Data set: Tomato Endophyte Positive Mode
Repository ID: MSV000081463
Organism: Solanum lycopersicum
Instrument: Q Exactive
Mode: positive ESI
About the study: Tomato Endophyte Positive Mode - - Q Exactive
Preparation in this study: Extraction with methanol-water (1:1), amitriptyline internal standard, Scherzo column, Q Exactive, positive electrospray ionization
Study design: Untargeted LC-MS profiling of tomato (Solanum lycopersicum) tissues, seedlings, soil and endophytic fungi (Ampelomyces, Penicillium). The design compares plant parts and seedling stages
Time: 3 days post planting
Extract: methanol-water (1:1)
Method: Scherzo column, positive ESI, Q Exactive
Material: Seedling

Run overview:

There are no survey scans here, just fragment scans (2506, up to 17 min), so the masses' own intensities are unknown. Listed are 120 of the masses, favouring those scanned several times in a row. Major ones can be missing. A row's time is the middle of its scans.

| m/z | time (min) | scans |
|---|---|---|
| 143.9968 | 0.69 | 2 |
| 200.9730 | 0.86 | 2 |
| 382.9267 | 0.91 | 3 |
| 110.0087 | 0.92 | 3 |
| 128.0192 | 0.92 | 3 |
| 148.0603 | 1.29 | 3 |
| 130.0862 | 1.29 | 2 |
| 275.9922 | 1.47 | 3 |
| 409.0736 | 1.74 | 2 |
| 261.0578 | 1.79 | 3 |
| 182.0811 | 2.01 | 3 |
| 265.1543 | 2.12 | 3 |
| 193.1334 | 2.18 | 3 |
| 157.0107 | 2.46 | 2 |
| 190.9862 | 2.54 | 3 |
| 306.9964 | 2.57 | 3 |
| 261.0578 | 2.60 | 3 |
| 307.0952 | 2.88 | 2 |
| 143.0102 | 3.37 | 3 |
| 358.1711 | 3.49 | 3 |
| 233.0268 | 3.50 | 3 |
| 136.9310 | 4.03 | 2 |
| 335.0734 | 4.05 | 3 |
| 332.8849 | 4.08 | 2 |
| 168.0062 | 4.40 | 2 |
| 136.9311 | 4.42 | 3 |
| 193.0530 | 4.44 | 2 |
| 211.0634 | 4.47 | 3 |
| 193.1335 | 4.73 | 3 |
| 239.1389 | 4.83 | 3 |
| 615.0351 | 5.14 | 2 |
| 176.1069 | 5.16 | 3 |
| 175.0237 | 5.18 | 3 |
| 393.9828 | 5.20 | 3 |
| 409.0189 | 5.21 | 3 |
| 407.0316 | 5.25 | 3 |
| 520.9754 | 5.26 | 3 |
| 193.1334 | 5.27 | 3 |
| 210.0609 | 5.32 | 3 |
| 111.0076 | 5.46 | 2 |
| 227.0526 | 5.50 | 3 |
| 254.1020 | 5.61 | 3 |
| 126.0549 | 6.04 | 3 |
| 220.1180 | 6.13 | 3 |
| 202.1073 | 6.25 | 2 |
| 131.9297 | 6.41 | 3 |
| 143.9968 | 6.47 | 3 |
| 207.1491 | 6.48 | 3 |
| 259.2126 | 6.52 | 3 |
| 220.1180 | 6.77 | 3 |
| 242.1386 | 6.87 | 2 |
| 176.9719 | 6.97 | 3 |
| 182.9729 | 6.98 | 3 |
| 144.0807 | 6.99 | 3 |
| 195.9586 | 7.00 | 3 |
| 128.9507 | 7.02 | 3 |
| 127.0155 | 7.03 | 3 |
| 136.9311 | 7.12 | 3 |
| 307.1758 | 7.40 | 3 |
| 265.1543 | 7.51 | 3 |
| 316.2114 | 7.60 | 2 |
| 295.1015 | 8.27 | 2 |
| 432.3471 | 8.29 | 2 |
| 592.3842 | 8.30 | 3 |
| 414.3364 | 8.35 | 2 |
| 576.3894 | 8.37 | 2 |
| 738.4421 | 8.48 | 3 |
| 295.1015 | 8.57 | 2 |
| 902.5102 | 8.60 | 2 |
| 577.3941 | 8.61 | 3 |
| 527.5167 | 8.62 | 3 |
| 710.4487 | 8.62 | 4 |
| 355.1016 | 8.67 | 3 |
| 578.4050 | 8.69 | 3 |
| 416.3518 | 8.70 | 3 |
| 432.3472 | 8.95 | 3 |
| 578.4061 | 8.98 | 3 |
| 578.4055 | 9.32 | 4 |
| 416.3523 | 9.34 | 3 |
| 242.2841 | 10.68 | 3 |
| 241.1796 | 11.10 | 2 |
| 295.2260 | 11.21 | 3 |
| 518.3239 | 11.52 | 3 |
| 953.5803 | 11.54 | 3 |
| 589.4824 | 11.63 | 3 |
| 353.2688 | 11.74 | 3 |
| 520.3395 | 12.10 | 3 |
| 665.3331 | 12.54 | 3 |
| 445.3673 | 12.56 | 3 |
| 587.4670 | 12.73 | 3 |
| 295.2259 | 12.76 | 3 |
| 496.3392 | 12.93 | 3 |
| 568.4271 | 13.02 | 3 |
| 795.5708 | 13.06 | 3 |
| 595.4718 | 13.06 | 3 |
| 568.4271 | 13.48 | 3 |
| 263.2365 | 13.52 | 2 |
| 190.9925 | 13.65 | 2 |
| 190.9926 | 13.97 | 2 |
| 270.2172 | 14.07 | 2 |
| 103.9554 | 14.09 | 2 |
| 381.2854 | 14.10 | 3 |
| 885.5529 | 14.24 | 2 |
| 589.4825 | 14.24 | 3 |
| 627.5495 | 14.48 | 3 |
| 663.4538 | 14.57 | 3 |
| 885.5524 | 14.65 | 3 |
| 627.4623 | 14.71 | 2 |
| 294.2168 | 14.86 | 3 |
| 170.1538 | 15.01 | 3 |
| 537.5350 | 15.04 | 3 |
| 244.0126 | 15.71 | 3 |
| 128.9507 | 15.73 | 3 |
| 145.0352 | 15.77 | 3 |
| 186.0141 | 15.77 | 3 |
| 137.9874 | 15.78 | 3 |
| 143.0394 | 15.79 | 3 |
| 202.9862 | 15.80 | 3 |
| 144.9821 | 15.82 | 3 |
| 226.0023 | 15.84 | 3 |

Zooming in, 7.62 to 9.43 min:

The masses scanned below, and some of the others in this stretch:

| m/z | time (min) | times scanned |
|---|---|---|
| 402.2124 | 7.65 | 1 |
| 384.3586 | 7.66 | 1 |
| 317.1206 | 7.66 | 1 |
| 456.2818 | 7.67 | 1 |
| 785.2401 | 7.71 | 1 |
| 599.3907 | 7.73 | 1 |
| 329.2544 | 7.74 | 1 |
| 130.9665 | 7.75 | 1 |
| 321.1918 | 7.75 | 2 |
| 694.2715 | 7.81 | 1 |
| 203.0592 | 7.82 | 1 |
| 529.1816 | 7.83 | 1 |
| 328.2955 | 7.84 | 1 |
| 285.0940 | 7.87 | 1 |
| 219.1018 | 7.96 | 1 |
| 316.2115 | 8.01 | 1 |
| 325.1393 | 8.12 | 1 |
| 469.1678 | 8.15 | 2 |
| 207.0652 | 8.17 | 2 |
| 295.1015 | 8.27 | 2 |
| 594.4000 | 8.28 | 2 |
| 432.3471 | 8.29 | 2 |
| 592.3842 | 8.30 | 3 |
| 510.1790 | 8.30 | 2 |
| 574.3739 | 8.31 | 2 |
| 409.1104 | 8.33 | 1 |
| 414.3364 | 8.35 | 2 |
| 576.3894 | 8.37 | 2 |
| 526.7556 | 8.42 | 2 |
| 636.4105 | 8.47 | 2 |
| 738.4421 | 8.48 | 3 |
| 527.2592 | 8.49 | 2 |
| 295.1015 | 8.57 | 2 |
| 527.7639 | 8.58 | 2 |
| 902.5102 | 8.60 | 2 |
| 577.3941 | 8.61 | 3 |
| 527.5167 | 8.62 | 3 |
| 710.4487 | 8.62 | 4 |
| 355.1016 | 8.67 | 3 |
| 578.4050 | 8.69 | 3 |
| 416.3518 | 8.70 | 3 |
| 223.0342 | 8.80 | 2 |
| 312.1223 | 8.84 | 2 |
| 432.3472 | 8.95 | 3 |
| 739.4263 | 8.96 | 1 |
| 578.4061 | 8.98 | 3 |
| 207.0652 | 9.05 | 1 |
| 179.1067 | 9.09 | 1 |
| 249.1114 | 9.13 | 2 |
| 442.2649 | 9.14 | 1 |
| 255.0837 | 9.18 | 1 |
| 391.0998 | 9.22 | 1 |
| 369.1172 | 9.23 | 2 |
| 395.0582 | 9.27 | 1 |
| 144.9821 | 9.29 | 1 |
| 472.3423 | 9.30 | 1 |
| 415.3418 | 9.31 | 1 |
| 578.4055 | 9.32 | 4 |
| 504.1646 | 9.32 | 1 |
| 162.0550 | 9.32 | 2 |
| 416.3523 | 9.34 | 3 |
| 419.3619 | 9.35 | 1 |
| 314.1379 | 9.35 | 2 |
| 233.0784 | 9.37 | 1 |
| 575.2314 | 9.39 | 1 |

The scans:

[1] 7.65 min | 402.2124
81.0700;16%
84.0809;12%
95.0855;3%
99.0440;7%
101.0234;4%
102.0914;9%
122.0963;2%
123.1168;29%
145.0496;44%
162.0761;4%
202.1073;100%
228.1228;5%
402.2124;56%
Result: C19H32NO8+; most likely C19H31NO8 as [M+H]+. No structure assigned. Confidence 0.97.
Assigned peaks:
  81.0700: C6H9+
  84.0809: C5H10N+
  99.0440: C5H7O2+
  101.0234: C4H5O3+
  102.0914: C5H12NO+
  123.1168: C9H15+
  145.0496: C6H9O4+
  162.0761: C6H12NO4+
  202.1073: C9H16NO4+
  228.1228: C11H18NO4+
  402.2124: C19H32NO8+ precursor
Chance of each structure for C19H31NO8 [M+H]+:
  CC1(C)CC(OC(=O)CCC(=O)O)CC(C)(C)N1CCOC(=O)CCC(=O)O (in silico) 0.22
  other 0.78

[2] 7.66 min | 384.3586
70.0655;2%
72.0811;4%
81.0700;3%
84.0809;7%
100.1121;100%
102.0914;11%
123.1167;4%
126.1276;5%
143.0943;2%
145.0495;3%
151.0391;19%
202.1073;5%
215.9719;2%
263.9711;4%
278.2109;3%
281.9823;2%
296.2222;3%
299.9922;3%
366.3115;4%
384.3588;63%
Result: Small ions: 126.1276 C8H16N+, 102.0914 C5H12NO+, 100.1121 C6H14N+, 84.0809 C5H10N+. Ranked ion formulas (unconfirmed): C22H46N3O2+ 0.24. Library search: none.

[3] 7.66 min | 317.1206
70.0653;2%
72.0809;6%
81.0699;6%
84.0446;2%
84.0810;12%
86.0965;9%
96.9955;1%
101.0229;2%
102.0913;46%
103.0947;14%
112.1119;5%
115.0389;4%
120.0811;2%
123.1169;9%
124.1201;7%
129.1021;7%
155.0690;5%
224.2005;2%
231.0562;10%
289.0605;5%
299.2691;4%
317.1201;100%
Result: Mass differences fit C6H10O5 to 155.0690. Small ions: 129.1021 C6H13N2O+, 123.1169 C9H15+, 115.0389 C5H7O3+, 112.1119 C7H14N+, 102.0913 C5H12NO+, 86.0965 C5H12N+, 84.0810 C5H10N+, 81.0699 C6H9+, 72.0809 C4H10N+. Often a marker: 86.0965 (leucine or isoleucine immonium), 84.0810 (lysine or pipecolate immonium); isomers are possible. No confident formula. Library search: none.

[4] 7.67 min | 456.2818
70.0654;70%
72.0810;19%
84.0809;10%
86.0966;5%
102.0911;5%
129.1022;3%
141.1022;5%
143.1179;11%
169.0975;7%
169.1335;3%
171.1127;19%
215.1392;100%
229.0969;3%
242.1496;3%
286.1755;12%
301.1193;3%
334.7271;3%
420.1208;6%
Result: [M+H]+ of C21H37N5O6; a weak lead is CC(N)C(=O)NC(C)C(=O)N1CCCC1C(=O)NC(C(=O)NC(C(=O)O)C(C)C)C(C)C or something close to it. Confidence 0.51.
Assigned peaks:
  70.0654: C4H8N+
  72.0810: C4H10N+
  84.0809: C5H10N+
  86.0966: C5H12N+
  102.0911: C5H12NO+
  141.1022: C7H13N2O+
  143.1179: C7H15N2O+
  169.0975: C8H13N2O2+
  171.1127: C8H15N2O2+
  215.1392: C10H19N2O3+
  286.1755: C13H24N3O4+

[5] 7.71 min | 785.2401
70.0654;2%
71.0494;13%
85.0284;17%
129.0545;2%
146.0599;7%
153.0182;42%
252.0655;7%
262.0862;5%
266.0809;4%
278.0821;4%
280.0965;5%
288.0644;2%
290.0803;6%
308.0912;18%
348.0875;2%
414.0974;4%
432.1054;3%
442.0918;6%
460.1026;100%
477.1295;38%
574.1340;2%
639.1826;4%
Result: Small ions: 85.0284 C4H5O2+, 71.0494 C4H7O+. No confident formula. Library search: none.

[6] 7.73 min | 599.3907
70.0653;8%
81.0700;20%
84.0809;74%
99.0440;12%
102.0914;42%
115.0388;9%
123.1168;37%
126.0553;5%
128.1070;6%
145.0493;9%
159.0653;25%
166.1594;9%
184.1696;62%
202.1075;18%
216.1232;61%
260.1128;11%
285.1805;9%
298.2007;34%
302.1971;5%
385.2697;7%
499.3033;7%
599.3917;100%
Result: Ion formula probably C31H55N2O9+. Confidence 0.67.
Assigned peaks:
  70.0653: C4H8N+
  81.0700: C6H9+
  84.0809: C5H10N+
  99.0440: C5H7O2+
  102.0914: C5H12NO+
  115.0388: C5H7O3+
  123.1168: C9H15+
  126.0553: C6H8NO2+
  128.1070: C7H14NO+
  145.0493: C6H9O4+
  159.0653: C7H11O4+
  166.1594: C11H20N+
  184.1696: C11H22NO+
  202.1075: C9H16NO4+
  216.1232: C10H18NO4+
  260.1128: C11H18NO6+
  285.1805: C14H25N2O4+
  298.2007: C16H28NO4+
  302.1971: C15H28NO5+
  385.2697: C20H37N2O5+
  599.3917: C31H55N2O9+ precursor

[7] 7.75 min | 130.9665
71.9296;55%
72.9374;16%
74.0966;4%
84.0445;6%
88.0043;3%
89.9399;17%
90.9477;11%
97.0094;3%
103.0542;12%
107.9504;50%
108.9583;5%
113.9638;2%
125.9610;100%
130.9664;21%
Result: Reads as inorganic or metal-containing ion. Confidence 0.80.

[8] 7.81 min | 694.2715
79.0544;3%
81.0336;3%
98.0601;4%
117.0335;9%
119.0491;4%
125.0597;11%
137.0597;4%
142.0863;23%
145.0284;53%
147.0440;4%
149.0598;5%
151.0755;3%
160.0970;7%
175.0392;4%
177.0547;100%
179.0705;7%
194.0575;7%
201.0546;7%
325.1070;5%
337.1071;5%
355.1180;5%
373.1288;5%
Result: Small ions: 160.0970 C7H14NO3+, 142.0863 C7H12NO2+, 125.0597 C7H9O2+. Ranked ion formulas (unconfirmed): C33H44NO15+ 0.37. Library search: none.

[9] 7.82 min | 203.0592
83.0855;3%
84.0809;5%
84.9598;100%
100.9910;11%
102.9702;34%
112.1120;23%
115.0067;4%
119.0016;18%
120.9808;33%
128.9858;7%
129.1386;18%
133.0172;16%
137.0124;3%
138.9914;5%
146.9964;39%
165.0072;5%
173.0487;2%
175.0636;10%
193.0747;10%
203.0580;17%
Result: Probably not a sample metabolite as such: calcium adduct ion, CaC7H15O4+. Confidence 0.83.

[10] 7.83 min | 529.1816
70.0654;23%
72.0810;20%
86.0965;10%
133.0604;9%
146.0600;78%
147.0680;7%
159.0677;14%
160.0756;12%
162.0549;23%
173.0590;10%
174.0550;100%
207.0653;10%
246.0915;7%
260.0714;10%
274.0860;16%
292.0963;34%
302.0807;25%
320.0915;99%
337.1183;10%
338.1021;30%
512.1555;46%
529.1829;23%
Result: Mass differences fit NH3 to 512.1555. Ranked ion formulas (unconfirmed): C26H29N2O10+ 0.81; C18H33N4O12S+ 0.13. Under C26H29N2O10+: peaks explained: 512.1555 C26H26NO10+, 338.1021 C19H16NO5+, 337.1183 C19H17N2O4+, 320.0915 C19H14NO4+, 302.0807 C19H12NO3+, 292.0963 C18H14NO3+, 274.0860 C18H12NO2+, 260.0714 C17H10NO2+, 246.0915 C17H12NO+, 207.0653 C11H11O4+, 174.0550 C10H8NO2+, 173.0590 C11H9O2+, 162.0549 C9H8NO2+, 160.0756 C10H10NO+, 146.0600 C9H8NO+, 133.0604 C4H9N2O3+, 86.0965 C5H12N+, 72.0810 C4H10N+, 70.0654 C4H8N+. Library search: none.

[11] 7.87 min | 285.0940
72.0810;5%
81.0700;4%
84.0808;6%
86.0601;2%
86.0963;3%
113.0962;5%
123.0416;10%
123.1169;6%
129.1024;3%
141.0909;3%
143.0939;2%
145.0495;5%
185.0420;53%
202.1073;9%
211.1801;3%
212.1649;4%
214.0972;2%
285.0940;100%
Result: Mass differences fit C6H10O5 to 123.0416. Small ions: 141.0909 C8H13O2+, 113.0962 C7H13O+, 84.0808 C5H10N+, 81.0700 C6H9+, 72.0810 C4H10N+. No confident formula. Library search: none.

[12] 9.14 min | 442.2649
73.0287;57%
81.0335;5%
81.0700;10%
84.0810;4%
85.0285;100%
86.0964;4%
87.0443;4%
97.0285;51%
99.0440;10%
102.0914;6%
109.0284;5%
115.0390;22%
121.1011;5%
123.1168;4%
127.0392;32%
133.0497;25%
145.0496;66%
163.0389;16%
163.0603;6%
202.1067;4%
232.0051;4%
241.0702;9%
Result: [M+NH4]+ of C19H36O10: CCCCCCCCOC1OC(COC2OCC(O)C(O)C2O)C(O)C(O)C1O, or an isomer much like it. Confidence 0.94.
Assigned peaks:
  73.0287: C3H5O2+
  81.0335: C5H5O+
  81.0700: C6H9+
  85.0285: C4H5O2+
  87.0443: C4H7O2+
  97.0285: C5H5O2+
  99.0440: C5H7O2+
  109.0284: C6H5O2+
  115.0390: C5H7O3+
  121.1011: C9H13+
  123.1168: C9H15+
  127.0392: C6H7O3+
  133.0497: C5H9O4+
  145.0496: C6H9O4+
  163.0389: C9H7O3+
  163.0603: C6H11O5+
  202.1067: C9H16NO4+
  241.0702: C11H13O6+
Chance of each structure for C19H36O10 [M+NH4]+:
  CCCCCCCCOC1OC(COC2OCC(O)C(O)C2O)C(O)C(O)C1O 0.14
  other 0.86

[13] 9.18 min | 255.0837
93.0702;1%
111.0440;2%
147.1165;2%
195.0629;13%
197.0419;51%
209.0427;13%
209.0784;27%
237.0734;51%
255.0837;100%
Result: C10H16NaO6+; most likely C10H16O6 as [M+Na]+. No structure assigned. Confidence 0.98.
Assigned peaks:
  195.0629: C8H12NaO4+
  197.0419: C7H10NaO5+
  209.0427: C8H10NaO5+
  209.0784: C9H14NaO4+
  237.0734: C10H14NaO5+
  255.0837: C10H16NaO6+ precursor

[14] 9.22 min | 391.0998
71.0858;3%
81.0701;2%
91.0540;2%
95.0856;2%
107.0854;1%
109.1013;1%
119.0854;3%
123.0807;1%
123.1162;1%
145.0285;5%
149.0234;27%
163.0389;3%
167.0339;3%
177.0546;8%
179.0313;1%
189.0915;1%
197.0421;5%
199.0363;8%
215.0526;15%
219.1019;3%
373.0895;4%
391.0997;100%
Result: [M+Na]+ of C17H20O9. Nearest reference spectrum 3-O-Feruloylquinic acid, COc1cc(C=CC(=O)OC2CC(O)(C(=O)O)CC(O)C2O)ccc1O; the fit is partial, so an isomer is as likely.
Assigned peaks:
  71.0858: C5H11+
  81.0701: C6H9+
  95.0856: C7H11+
  107.0854: C8H11+
  109.1013: C8H13+
  119.0854: C9H11+
  123.1162: C9H15+
  145.0285: C9H5O2+
  149.0234: C8H5O3+
  177.0546: C10H9O3+
  179.0313: C7H8NaO4+
  197.0421: C7H10NaO5+
  199.0363: C10H8NaO3+
  215.0526: C7H12NaO6+
  373.0895: C17H18NaO8+
  391.0997: C17H20NaO9+ precursor

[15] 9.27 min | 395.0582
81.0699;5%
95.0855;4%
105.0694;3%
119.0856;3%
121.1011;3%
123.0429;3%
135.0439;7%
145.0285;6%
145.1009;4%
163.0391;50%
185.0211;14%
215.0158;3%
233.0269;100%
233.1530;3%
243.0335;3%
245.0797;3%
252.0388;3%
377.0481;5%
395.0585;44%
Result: Tentatively 2-O-caffeoylglucaric acid, O=C(C=Cc1ccc(O)c(O)c1)OC(C(=O)O)C(O)C(O)C(O)C(=O)O (C15H16O11, [M+Na]+). Confidence 0.58.
Assigned peaks:
  81.0699: C6H9+
  135.0439: C8H7O2+
  145.0285: C9H5O2+
  163.0391: C9H7O3+
  185.0211: C9H6NaO3+
  233.0269: C6H10NaO8+
  377.0481: C15H14NaO10+
  395.0585: C15H16NaO11+ precursor
Chance of each structure for C15H16O11 [M+Na]+:
  2-O-caffeoylglucaric acid, O=C(C=Cc1ccc(O)c(O)c1)OC(C(=O)O)C(O)C(O)C(O)C(=O)O 0.58
  O=C(C=Cc1ccc(O)c(O)c1)OC(=O)C(O)C(O)C(O)C(O)C(=O)O 0.04
  other 0.38

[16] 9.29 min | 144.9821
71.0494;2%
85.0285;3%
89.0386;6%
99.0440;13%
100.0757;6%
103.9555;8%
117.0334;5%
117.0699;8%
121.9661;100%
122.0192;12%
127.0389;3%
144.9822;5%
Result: Reads as inorganic or metal-containing ion. Confidence 0.80.

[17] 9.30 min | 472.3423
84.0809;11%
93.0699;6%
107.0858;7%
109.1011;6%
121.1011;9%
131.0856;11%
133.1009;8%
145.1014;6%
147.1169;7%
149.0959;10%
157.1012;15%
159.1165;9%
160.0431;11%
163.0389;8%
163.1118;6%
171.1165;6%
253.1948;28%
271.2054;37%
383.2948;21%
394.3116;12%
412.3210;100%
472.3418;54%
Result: Ion formula C29H46NO4+; adduct and structure open. Confidence 1.00.
Assigned peaks:
  84.0809: C5H10N+
  93.0699: C7H9+
  107.0858: C8H11+
  109.1011: C8H13+
  121.1011: C9H13+
  131.0856: C10H11+
  133.1009: C10H13+
  145.1014: C11H13+
  147.1169: C11H15+
  149.0959: C10H13O+
  157.1012: C12H13+
  159.1165: C12H15+
  163.0389: C9H7O3+
  163.1118: C11H15O+
  171.1165: C13H15+
  253.1948: C19H25+
  271.2054: C19H27O+
  383.2948: C26H39O2+
  394.3116: C27H40NO+
  412.3210: C27H42NO2+
  472.3418: C29H46NO4+ precursor

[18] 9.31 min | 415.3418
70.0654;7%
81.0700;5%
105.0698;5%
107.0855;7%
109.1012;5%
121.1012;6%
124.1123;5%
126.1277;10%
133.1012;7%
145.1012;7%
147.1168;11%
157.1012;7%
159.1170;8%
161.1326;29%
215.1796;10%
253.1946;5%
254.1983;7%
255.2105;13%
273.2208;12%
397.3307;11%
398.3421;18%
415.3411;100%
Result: Mass differences fit H2O to 397.3307. Small ions: 161.1326 C12H17+, 159.1170 C12H15+, 157.1012 C12H13+, 147.1168 C11H15+, 145.1012 C11H13+, 133.1012 C10H13+, 126.1277 C8H16N+, 124.1123 C8H14N+, 121.1012 C9H13+, 109.1012 C8H13+, 107.0855 C8H11+, 105.0698 C8H9+, 81.0700 C6H9+, 70.0654 C4H8N+. Often a marker: 70.0654 (proline immonium); isomers are possible. No confident formula. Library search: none.

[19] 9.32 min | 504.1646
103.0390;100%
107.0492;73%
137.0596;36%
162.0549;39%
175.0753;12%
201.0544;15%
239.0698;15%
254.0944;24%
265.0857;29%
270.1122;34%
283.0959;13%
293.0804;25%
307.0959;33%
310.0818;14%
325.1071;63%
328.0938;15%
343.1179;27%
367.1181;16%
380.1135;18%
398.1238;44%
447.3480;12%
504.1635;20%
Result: Ion formula probably C28H26NO8+. Confidence 0.55.
Assigned peaks:
  103.0390: C4H7O3+
  107.0492: C7H7O+
  137.0596: C8H9O2+
  162.0549: C9H8NO2+
  175.0753: C11H11O2+
  201.0544: C12H9O3+
  239.0698: C15H11O3+
  254.0944: C16H14O3+•
  265.0857: C17H13O3+
  270.1122: C16H16NO3+
  283.0959: C17H15O4+
  293.0804: C18H13O4+
  307.0959: C19H15O4+
  325.1071: C19H17O5+
  328.0938: C18H16O6+•
  343.1179: C19H19O6+
  367.1181: C21H19O6+
  380.1135: C21H18NO6+
  398.1238: C21H20NO7+
  504.1635: C28H26NO8+ precursor

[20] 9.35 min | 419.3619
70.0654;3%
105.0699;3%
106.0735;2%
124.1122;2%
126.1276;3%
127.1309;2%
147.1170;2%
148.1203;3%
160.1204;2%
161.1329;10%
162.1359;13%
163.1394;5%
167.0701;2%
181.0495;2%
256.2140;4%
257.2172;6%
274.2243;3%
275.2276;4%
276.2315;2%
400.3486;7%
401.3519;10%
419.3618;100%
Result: Mass differences fit H2O to 401.3519. Ranked ion formulas (unconfirmed): C26H47N2O2+ 0.80. Top candidate: [M+H]+ of C26H46N2O2. Under C26H47N2O2+: assigned ions: 401.3519 C26H45N2O+, 161.1329 C12H17+, 147.1170 C11H15+, 126.1276 C8H16N+, 124.1122 C8H14N+, 105.0699 C8H9+, 70.0654 C4H8N+. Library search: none.

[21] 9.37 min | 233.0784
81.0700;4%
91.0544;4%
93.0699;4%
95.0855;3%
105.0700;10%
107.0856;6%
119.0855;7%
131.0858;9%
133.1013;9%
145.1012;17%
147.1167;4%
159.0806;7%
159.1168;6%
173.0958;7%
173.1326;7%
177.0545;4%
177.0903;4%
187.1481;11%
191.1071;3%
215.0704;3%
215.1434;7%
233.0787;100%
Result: C11H14NaO4+; most likely C11H14O4 as [M+Na]+. No structure assigned. Confidence 0.77.
Assigned peaks:
  81.0700: C6H9+
  91.0544: C7H7+
  93.0699: C7H9+
  95.0855: C7H11+
  105.0700: C8H9+
  107.0856: C8H11+
  119.0855: C9H11+
  131.0858: C10H11+
  159.0806: C11H11O+
  177.0545: C10H9O3+
  233.0787: C11H14NaO4+ precursor

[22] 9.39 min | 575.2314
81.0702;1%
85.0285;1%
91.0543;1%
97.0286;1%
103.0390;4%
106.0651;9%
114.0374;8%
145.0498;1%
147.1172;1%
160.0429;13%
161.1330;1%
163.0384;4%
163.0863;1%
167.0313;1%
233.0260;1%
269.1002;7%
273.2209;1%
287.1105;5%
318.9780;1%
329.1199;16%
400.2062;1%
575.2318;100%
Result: C24H40NaO14+; most likely C24H40O14 as [M+Na]+. No structure assigned. This scan alone may not settle the call. Confidence 0.79.
Assigned peaks:
  81.0702: C6H9+
  85.0285: C4H5O2+
  91.0543: C7H7+
  97.0286: C5H5O2+
  103.0390: C4H7O3+
  145.0498: C6H9O4+
  147.1172: C11H15+
  161.1330: C12H17+
  163.0384: C9H7O3+
  167.0313: C6H8NaO4+
  233.0260: C6H10NaO8+
  269.1002: C11H18NaO6+
  273.2209: C19H29O+
  287.1105: C11H20NaO7+
  329.1199: C13H22NaO8+
  575.2318: C24H40NaO14+ precursor
Chance of each structure for C24H40O14 [M+Na]+:
  CCC(C)C(=O)OC1C(O)C(CO)OC(OC2(CO)OC(CO)C(O)C2OC(=O)CC(C)C)C1OC(C)=O 0.13
  CC(=O)OC1C(OC2(CO)OC(CO)C(O)C2OC(=O)CC(C)C)OC(CO)C(OC(=O)CC(C)C)C1O 0.08
  other 0.79

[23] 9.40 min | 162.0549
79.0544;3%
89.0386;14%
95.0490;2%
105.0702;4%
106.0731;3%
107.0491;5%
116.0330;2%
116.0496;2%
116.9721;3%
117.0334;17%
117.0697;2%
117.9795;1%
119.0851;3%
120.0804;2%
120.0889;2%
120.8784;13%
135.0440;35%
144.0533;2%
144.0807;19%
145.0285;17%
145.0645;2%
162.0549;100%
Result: Tentatively 3-(3,4-dihydroxyphenyl)prop-2-enamide, NC(=O)C=Cc1ccc(O)c(O)c1 (C9H9NO3, [M+H-H2O]+). Confidence 0.61.
Assigned peaks:
  79.0544: C6H7+
  89.0386: C7H5+
  95.0490: C6H7O+
  107.0491: C7H7O+
  116.0496: C8H6N+
  117.0334: C8H5O+
  135.0440: C8H7O2+
  145.0285: C9H5O2+
  162.0549: C9H8NO2+ precursor
Chance of each structure for C9H9NO3 [M+H-H2O]+:
  3-(3,4-dihydroxyphenyl)prop-2-enamide, NC(=O)C=Cc1ccc(O)c(O)c1 0.61
  other 0.39

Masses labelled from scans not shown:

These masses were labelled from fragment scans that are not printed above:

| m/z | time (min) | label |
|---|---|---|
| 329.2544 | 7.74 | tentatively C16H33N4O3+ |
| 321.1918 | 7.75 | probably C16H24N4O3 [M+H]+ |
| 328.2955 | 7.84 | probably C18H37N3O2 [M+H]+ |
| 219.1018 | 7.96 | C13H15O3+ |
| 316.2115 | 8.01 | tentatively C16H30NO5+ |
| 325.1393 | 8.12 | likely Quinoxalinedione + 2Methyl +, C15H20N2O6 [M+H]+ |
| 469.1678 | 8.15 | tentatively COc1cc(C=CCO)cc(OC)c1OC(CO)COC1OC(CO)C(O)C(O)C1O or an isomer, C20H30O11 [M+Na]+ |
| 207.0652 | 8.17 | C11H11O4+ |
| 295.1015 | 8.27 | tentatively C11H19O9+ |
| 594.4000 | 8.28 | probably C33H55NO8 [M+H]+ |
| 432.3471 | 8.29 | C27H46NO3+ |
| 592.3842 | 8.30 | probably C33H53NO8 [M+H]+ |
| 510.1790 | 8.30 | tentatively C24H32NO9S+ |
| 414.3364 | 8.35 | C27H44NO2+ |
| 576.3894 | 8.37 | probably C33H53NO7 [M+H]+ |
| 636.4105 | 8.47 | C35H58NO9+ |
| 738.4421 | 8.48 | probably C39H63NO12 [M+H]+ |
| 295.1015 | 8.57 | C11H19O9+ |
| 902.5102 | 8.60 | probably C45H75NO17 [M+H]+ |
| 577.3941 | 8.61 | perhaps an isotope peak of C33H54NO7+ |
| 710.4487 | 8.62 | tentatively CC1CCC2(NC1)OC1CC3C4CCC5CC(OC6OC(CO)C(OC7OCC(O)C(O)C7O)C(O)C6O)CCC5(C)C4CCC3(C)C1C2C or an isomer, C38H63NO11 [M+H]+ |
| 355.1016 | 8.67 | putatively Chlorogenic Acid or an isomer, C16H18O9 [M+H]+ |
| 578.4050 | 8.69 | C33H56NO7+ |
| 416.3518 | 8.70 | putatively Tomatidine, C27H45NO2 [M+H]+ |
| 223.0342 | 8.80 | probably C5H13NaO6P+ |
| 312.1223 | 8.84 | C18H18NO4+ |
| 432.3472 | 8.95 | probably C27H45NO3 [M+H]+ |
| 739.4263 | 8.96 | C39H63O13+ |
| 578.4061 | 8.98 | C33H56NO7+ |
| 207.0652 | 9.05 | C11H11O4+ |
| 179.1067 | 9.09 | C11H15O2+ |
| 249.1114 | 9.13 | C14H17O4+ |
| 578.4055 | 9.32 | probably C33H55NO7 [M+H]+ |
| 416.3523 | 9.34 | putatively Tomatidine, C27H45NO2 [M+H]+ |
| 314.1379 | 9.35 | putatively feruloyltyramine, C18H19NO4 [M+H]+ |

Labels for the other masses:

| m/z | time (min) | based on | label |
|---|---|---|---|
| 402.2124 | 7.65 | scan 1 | probably C19H31NO8 [M+H]+ |
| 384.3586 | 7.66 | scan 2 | unlabelled |
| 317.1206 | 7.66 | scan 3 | unlabelled |
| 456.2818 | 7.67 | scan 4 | tentatively CC(N)C(=O)NC(C)C(=O)N1CCCC1C(=O)NC(C(=O)NC(C(=O)O)C(C)C)C(C)C or an isomer, C21H37N5O6 [M+H]+ |
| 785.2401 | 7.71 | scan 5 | unlabelled |
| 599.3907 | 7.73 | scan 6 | tentatively C31H55N2O9+ |
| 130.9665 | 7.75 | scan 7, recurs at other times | probably an inorganic or metal-containing ion (perhaps background, or a peak's tail) |
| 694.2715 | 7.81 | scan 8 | unlabelled |
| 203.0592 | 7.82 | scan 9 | probably a calcium adduct ion |
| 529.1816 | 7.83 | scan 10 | unlabelled |
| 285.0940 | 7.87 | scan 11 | unlabelled |
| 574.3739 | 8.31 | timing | probably [M+H-H2O]+ of the molecule that gives 592.3842 (C33H53NO8) |
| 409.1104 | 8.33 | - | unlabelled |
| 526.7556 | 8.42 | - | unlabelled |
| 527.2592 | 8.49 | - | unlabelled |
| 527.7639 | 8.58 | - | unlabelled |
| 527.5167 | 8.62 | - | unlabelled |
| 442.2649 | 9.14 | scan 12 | CCCCCCCCOC1OC(COC2OCC(O)C(O)C2O)C(O)C(O)C1O or an isomer, C19H36O10 [M+NH4]+ |
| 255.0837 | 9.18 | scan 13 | probably C10H16O6 [M+Na]+ |
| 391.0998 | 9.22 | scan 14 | tentatively 3-O-Feruloylquinic acid or an isomer, C17H20O9 [M+Na]+ |
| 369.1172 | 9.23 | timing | probably [M+H]+ of the molecule that gives 391.0998 (tentatively 3-O-Feruloylquinic acid or an isomer) |
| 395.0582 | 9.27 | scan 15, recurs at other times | tentatively 2-O-caffeoylglucaric acid, C15H16O11 [M+Na]+ (perhaps background, or a peak's tail) |
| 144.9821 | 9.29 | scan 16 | probably an inorganic or metal-containing ion |
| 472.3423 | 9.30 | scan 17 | C29H46NO4+ |
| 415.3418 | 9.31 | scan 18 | unlabelled |
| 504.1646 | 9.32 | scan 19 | tentatively C28H26NO8+ |
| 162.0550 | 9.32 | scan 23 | tentatively 3-(3,4-dihydroxyphenyl)prop-2-enamide, C9H9NO3 [M+H-H2O]+ |
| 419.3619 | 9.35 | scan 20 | unlabelled |
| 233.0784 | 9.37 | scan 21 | probably C11H14O4 [M+Na]+ |
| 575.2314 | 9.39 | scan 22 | probably C24H40O14 [M+Na]+ |

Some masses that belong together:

- At 8.30 min, 2 masses probably come from one molecule, C33H53NO8: 592.3842 [M+H]+ and 574.3739 [M+H-H2O]+.
- At 9.22 min, 2 masses probably come from one molecule, tentatively 3-O-Feruloylquinic acid or an isomer (C17H20O9): 391.0998 [M+Na]+ and 369.1172 [M+H]+.